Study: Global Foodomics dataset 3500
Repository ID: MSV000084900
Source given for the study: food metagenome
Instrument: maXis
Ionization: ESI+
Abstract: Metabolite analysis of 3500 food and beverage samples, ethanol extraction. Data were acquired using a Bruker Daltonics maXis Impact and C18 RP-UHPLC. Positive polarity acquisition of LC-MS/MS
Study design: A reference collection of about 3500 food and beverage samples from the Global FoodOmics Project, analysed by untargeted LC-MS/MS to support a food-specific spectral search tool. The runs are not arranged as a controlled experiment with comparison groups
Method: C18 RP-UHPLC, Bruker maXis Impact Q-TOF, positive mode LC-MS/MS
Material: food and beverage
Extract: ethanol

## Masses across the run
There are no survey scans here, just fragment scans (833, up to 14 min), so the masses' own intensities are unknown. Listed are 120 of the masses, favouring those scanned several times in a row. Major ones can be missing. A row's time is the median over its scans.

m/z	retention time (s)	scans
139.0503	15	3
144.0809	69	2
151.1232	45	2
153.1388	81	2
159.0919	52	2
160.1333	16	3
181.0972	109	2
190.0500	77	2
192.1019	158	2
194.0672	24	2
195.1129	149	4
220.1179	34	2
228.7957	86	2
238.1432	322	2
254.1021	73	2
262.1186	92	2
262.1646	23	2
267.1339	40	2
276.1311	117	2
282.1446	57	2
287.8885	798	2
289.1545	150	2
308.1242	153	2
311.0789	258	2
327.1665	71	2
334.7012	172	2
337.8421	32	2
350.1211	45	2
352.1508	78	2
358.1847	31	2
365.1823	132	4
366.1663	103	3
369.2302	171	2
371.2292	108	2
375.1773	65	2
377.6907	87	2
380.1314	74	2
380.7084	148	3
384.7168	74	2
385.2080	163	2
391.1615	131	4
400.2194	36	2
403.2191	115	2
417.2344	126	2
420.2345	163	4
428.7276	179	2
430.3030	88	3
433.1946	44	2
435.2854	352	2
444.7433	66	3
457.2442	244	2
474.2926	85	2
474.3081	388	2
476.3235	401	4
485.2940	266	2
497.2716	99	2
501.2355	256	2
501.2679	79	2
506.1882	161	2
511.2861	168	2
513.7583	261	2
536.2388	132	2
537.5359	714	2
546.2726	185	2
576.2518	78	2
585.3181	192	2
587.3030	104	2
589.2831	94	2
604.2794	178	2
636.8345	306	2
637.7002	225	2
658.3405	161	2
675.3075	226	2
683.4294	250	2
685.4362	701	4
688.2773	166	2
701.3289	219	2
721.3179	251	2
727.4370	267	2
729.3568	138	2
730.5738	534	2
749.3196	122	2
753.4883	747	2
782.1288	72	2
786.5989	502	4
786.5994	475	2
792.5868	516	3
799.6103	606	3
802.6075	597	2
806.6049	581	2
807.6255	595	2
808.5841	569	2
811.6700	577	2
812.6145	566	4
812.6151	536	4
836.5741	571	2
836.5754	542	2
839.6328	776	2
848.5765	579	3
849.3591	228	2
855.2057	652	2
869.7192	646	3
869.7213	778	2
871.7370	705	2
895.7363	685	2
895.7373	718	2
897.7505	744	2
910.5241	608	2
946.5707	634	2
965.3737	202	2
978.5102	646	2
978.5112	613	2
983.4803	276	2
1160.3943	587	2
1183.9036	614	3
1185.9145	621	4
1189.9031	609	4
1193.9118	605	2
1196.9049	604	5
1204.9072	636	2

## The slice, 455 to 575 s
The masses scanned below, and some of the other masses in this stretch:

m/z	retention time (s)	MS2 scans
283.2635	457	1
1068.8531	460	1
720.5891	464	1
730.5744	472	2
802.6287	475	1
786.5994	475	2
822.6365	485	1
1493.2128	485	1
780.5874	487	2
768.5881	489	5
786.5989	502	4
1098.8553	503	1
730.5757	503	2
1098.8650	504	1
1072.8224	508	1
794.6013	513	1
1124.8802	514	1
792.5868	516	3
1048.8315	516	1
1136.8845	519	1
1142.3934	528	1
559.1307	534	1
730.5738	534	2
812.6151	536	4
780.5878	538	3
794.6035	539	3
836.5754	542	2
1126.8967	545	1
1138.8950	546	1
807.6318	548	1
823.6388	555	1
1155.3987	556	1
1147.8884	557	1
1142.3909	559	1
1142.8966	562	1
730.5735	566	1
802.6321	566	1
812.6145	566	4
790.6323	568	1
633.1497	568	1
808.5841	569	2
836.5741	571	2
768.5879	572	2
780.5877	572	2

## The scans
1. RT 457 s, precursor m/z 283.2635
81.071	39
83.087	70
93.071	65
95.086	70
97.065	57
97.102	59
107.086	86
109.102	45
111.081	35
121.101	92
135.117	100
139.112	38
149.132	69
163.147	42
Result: C18H35O2+; most likely C18H34O2 as [M+H]+. No structure assigned. Likely class: Fatty Acyls.
Peak formulas, by exact mass:
- 149.132: C11H17+
- 139.112: C9H15O+ loss of C9H20O
- 135.117: C10H15+
- 121.101: C9H13+
- 111.081: C7H11O+ loss of C11H24O
- 109.102: C8H13+ loss of C10H22O2
- 107.086: C8H11+
- 97.102: C7H13+ loss of C11H22O2
- 97.065: C6H9O+ loss of C12H26O
- 95.086: C7H11+ loss of C11H24O2
- 83.087: C6H11+
- 81.071: C6H9+

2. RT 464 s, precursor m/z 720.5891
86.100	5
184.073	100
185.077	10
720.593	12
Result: [M+H]+ of PC O-32:0, C40H82NO7P.
Peak formulas, by exact mass:
- 720.593: C40H83NO7P+ (precursor)
- 184.073: C5H15NO4P+

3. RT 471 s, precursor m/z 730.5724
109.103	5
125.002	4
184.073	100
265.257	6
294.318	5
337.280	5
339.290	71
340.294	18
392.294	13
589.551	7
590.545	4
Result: Composition C41H81NO7P+; not identified further. Likely class: Glycerophospholipids.
Peak formulas, by exact mass:
- 339.290: C21H39O3+
- 184.073: C5H15NO4P+

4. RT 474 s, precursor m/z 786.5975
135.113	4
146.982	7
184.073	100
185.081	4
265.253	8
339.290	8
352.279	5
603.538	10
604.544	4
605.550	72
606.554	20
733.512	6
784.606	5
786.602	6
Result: Composition C44H85NO8P+; not identified further. Likely class: Glycerophospholipids.
Peak formulas, by exact mass:
- 786.602: C44H85NO8P+ (precursor)
- 605.550: C39H73O4+ loss of C5H12NO4P
- 603.538: C39H71O4+ loss of C5H14NO4P
- 339.290: C21H39O3+
- 265.253: C18H33O+
- 184.073: C5H15NO4P+

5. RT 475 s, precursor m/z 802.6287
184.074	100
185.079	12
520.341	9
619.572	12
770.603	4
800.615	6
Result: Lipid: PC 37:1 (C45H88NO8P, [M+H]+).
Peak formulas, by exact mass:
- 619.572: C43H73NO+•
- 520.341: C26H51NO7P+
- 184.074: C5H15NO4P+

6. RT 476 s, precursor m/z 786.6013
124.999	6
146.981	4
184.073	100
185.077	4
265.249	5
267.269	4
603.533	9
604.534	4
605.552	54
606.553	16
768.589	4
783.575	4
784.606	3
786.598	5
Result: Composition C44H85NO8P+; not identified further. Likely class: Glycerophospholipids.
Peak formulas, by exact mass:
- 786.598: C44H85NO8P+ (precursor)
- 605.552: C39H73O4+ loss of C5H12NO4P
- 184.073: C5H15NO4P+

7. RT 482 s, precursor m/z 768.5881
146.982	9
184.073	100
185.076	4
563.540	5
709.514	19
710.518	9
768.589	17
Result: Tentative composition C44H83NO7P+. Another ion of the same compound would help confirm this.
Peak formulas, by exact mass:
- 768.589: C44H83NO7P+ (precursor)
- 563.540: C37H71O3+
- 184.073: C5H15NO4P+

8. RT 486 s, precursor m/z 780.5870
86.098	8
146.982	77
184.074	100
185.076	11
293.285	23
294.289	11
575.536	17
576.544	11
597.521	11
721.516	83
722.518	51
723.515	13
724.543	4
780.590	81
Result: Composition C43H84NNaO7P+; not identified further. Likely class: Glycerophospholipids.
Peak formulas, by exact mass:
- 780.590: C43H84NNaO7P+ (precursor)
- 721.516: C40H75NaO7P+ loss of C3H9N
- 597.521: C38H70NaO3+ loss of C5H14NO4P
- 575.536: C36H72NaO3+
- 293.285: C20H37O+
- 146.982: C2H5NaO4P+

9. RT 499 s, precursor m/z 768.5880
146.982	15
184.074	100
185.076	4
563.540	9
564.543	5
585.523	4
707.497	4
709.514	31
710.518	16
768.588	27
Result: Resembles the [M+Na]+ spectrum of PC 36:1 (m/z 810.5983); the precursor differs by -C2H2O. That gives C42H84NO7P ([M+Na]+). The formula is firmer than the structure.
Peak formulas, by exact mass:
- 768.588: C42H84NNaO7P+ (precursor)
- 709.514: C39H75NaO7P+ loss of C3H9N
- 146.982: C2H5NaO4P+

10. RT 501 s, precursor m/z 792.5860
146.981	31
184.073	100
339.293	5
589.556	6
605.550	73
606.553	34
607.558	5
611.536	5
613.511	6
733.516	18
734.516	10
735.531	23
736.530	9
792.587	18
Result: Precursor loses C3H9N to 733.516. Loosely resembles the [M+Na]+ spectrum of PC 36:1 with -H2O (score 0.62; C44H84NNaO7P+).

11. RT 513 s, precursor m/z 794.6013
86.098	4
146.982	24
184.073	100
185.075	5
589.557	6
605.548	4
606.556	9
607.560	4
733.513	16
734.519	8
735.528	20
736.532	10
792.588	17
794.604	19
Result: Precursor loses C3H9N to 735.528. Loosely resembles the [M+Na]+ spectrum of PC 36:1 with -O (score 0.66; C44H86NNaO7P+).

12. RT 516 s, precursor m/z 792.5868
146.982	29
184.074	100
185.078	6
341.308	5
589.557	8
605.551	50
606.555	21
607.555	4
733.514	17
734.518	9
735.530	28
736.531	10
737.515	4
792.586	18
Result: Tentatively the lipid PC O-38:6 (C46H82NO7P, [M+H]+). This scan alone may not settle the call.
Peak formulas, by exact mass:
- 792.586: C46H83NO7P+ (precursor)
- 605.551: C39H73O4+ loss of C7H10NO3P
- 589.557: C39H73O3+
- 184.074: C5H15NO4P+

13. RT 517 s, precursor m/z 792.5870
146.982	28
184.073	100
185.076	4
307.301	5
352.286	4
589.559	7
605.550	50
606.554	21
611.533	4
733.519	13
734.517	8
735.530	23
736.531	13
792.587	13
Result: Tentative composition C46H83NO7P+. This scan alone may not settle the call.
Peak formulas, by exact mass:
- 792.587: C46H83NO7P+ (precursor)
- 736.531: C42H75NO7P+ loss of C4H8
- 734.517: C42H73NO7P+ loss of C4H10
- 733.519: C43H74O7P+ loss of C3H9N
- 605.550: C39H73O4+ loss of C7H10NO3P
- 352.286: C21H38NO3+
- 307.301: C21H39O+
- 184.073: C5H15NO4P+

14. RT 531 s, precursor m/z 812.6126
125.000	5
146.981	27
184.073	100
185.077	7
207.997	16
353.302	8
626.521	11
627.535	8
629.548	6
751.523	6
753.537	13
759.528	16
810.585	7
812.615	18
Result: C46H87NO8P+; most likely C46H86NO8P as [M+H]+. No structure assigned. This scan alone may not settle the call.
Peak formulas, by exact mass:
- 812.615: C46H87NO8P+ (precursor)
- 627.535: C41H71O4+
- 184.073: C5H15NO4P+
- 125.000: C2H6O4P+

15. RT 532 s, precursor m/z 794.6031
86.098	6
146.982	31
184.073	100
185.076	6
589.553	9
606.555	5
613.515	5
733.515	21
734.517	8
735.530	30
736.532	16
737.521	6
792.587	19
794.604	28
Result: Precursor loses C3H9N to 735.530. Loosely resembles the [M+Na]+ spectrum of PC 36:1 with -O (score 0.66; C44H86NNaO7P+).

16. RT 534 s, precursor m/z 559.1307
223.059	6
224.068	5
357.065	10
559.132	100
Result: Tentative composition C25H27N4O7S2+.
Structure candidates for C25H26N4O7S2 [M+H]+, most likely first:
- COc1cccc(C=NNC(=O)C2CN(S(=O)(=O)c3ccccc3)CCN2S(=O)(=O)c2ccccc2)c1O, p=0.33
- none of these, p=0.67
Peak formulas, by exact mass:
- 559.132: C25H27N4O7S2+ (precursor)
- 224.068: C9H10N3O4+
- 223.059: C9H9N3O4+•

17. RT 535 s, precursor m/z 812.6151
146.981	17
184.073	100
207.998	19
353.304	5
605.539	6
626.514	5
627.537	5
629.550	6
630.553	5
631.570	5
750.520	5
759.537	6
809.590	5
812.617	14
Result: C46H87NO8P+; most likely C46H86NO8P as [M+H]+. No structure assigned. Likely class: Glycerophospholipids. This scan alone may not settle the call.
Peak formulas, by exact mass:
- 812.617: C46H87NO8P+ (precursor)
- 629.550: C41H73O4+ loss of C5H14NO4P
- 627.537: C41H71O4+
- 626.514: C33H73NO7P+ loss of C13H14O
- 184.073: C5H15NO4P+

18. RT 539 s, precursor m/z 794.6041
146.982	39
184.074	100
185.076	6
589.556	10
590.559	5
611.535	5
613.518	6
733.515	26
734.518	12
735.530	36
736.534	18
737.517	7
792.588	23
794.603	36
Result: Precursor loses C3H9N to 735.530. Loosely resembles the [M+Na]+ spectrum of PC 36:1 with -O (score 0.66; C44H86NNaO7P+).

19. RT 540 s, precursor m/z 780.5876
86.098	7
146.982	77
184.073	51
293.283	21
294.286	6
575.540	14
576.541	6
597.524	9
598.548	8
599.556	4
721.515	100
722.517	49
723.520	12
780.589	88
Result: Composition C43H84NNaO7P+; not identified further. Likely class: Glycerophospholipids.
Peak formulas, by exact mass:
- 780.589: C43H84NNaO7P+ (precursor)
- 721.515: C40H75NaO7P+ loss of C3H9N
- 293.283: C18H38NaO+
- 146.982: C2H5NaO4P+

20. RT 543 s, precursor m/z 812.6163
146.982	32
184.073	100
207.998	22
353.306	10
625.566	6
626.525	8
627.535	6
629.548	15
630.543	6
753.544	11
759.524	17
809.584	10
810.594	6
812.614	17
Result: Tentatively the lipid PC 38:3 (C46H86NO8P, [M+H]+). The call may need more than this one scan.
Peak formulas, by exact mass:
- 812.614: C46H87NO8P+ (precursor)
- 753.544: C43H78O8P+ loss of C3H9N
- 627.535: C41H71O4+
- 353.306: C22H41O3+
- 184.073: C5H15NO4P+

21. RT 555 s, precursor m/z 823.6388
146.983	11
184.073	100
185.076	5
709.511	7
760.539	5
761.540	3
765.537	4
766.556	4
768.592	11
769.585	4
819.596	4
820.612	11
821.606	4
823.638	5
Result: Tentatively the lipid PC O-40:5 (C48H88NO7P, [M+H]+). What was isolated is the M+1 isotope of that ion.

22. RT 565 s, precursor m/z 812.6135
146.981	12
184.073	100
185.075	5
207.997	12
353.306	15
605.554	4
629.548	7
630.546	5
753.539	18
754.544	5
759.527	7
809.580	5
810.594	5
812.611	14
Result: C46H87NO8P+; most likely C46H86NO8P as [M+H]+. No structure assigned. Likely class: Glycerophospholipids. This scan alone may not settle the call.
Peak formulas, by exact mass:
- 812.611: C46H87NO8P+ (precursor)
- 630.546: C40H72NO4+ loss of C6H15O4P
- 353.306: C22H41O3+
- 184.073: C5H15NO4P+

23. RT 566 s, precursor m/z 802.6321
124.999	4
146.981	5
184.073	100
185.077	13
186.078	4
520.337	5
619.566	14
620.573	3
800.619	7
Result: C45H89NO8P+; most likely C45H88NO8P as [M+H]+. No structure assigned. Likely class: Glycerophospholipids.
Peak formulas, by exact mass:
- 619.566: C40H75O4+ loss of C5H14NO4P
- 184.073: C5H15NO4P+

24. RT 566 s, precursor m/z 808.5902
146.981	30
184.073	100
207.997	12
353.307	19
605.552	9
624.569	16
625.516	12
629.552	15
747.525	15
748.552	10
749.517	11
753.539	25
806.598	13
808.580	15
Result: Precursor loses C3H9N to 749.517.

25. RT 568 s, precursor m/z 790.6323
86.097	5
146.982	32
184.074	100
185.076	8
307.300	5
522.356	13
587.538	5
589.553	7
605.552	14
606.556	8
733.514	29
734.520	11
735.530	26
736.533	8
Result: Composition C44H89NO8P+; not identified further. Likely class: Glycerophospholipids.
Peak formulas, by exact mass:
- 605.552: C39H73O4+
- 522.356: C26H53NO7P+
- 307.300: C21H39O+
- 184.074: C5H15NO4P+
- 86.097: C5H12N+

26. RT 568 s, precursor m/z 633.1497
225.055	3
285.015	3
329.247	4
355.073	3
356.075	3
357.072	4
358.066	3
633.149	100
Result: Reads as siloxane background ion. This scan alone may not settle the call.

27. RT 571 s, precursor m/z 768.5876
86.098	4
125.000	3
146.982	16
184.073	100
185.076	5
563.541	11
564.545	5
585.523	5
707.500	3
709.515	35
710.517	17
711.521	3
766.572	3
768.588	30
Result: Tentative composition C44H83NO7P+. This scan alone may not settle the call.
Peak formulas, by exact mass:
- 768.588: C44H83NO7P+ (precursor)
- 563.541: C37H71O3+
- 184.073: C5H15NO4P+

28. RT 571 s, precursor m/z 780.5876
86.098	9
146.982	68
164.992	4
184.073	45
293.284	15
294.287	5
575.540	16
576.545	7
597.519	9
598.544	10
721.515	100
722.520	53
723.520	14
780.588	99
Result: C43H84NNaO7P+; most likely C43H84NO7P as [M+Na]+. No structure assigned. Likely class: Glycerophospholipids.
Peak formulas, by exact mass:
- 780.588: C43H84NNaO7P+ (precursor)
- 721.515: C40H75NaO7P+ loss of C3H9N
- 293.284: C20H37O+
- 164.992: C2H7NaO5P+
- 146.982: C2H5NaO4P+

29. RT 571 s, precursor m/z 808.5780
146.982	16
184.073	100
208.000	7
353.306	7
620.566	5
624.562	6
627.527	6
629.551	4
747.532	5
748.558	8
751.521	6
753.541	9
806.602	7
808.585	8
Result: Tentative composition C44H82NNaO8P+. What was isolated is the M+2 isotope of that ion.

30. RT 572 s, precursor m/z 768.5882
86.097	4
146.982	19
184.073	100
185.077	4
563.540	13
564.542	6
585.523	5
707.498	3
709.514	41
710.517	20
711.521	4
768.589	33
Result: Tentative composition C44H83NO7P+. This scan alone may not settle the call.
Peak formulas, by exact mass:
- 768.589: C44H83NO7P+ (precursor)
- 563.540: C37H71O3+
- 184.073: C5H15NO4P+

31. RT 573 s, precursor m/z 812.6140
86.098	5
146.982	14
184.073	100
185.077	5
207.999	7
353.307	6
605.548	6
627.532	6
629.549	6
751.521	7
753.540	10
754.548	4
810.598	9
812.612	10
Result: C46H87NO8P+; most likely C46H86NO8P as [M+H]+. No structure assigned. Likely class: Glycerophospholipids. This scan alone may not settle the call.
Peak formulas, by exact mass:
- 812.612: C46H87NO8P+ (precursor)
- 629.549: C41H73O4+ loss of C5H14NO4P
- 353.307: C22H41O3+
- 184.073: C5H15NO4P+
- 86.098: C5H12N+

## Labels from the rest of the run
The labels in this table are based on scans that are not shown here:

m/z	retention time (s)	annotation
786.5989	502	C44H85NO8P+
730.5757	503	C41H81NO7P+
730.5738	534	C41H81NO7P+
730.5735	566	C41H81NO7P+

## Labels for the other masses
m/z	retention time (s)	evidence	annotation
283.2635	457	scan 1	probably C18H34O2 [M+H]+
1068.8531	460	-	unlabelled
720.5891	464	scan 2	PC O-32:0, C40H82NO7P [M+H]+
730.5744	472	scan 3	C41H81NO7P+
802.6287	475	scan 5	PC 37:1, C45H88NO8P [M+H]+
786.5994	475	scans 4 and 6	C44H85NO8P+
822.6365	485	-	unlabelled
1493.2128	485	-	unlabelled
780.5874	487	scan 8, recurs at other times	C43H84NNaO7P+ (perhaps background, or a peak's tail)
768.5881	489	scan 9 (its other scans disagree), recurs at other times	probably C42H84NO7P [M+Na]+ (perhaps background, or a peak's tail)
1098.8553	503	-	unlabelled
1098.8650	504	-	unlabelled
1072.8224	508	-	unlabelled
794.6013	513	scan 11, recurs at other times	unlabelled (perhaps background, or a peak's tail)
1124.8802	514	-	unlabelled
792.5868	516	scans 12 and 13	tentatively PC O-38:6, C46H82NO7P [M+H]+
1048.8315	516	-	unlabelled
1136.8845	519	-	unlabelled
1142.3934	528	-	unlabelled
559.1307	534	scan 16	tentatively C25H27N4O7S2+
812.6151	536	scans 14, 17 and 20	tentatively PC 38:3, C46H86NO8P [M+H]+
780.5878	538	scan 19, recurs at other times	C43H84NNaO7P+ (perhaps background, or a peak's tail)
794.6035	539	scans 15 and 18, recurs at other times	unlabelled (perhaps background, or a peak's tail)
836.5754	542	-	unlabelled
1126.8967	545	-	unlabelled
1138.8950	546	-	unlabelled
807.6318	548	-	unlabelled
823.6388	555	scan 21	perhaps an isotope peak of C48H89NO7P+
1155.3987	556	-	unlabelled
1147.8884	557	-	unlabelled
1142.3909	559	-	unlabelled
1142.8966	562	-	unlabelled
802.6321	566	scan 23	probably C45H88NO8P [M+H]+
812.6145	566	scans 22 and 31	probably C46H86NO8P [M+H]+
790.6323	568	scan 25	C44H89NO8P+
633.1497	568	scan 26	probably a siloxane background ion
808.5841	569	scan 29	perhaps an isotope peak of C44H82NNaO8P+
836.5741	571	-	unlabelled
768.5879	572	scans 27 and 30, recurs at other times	tentatively C44H83NO7P+ (perhaps background, or a peak's tail)
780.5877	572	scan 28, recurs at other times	probably C43H84NO7P [M+Na]+ (perhaps background, or a peak's tail)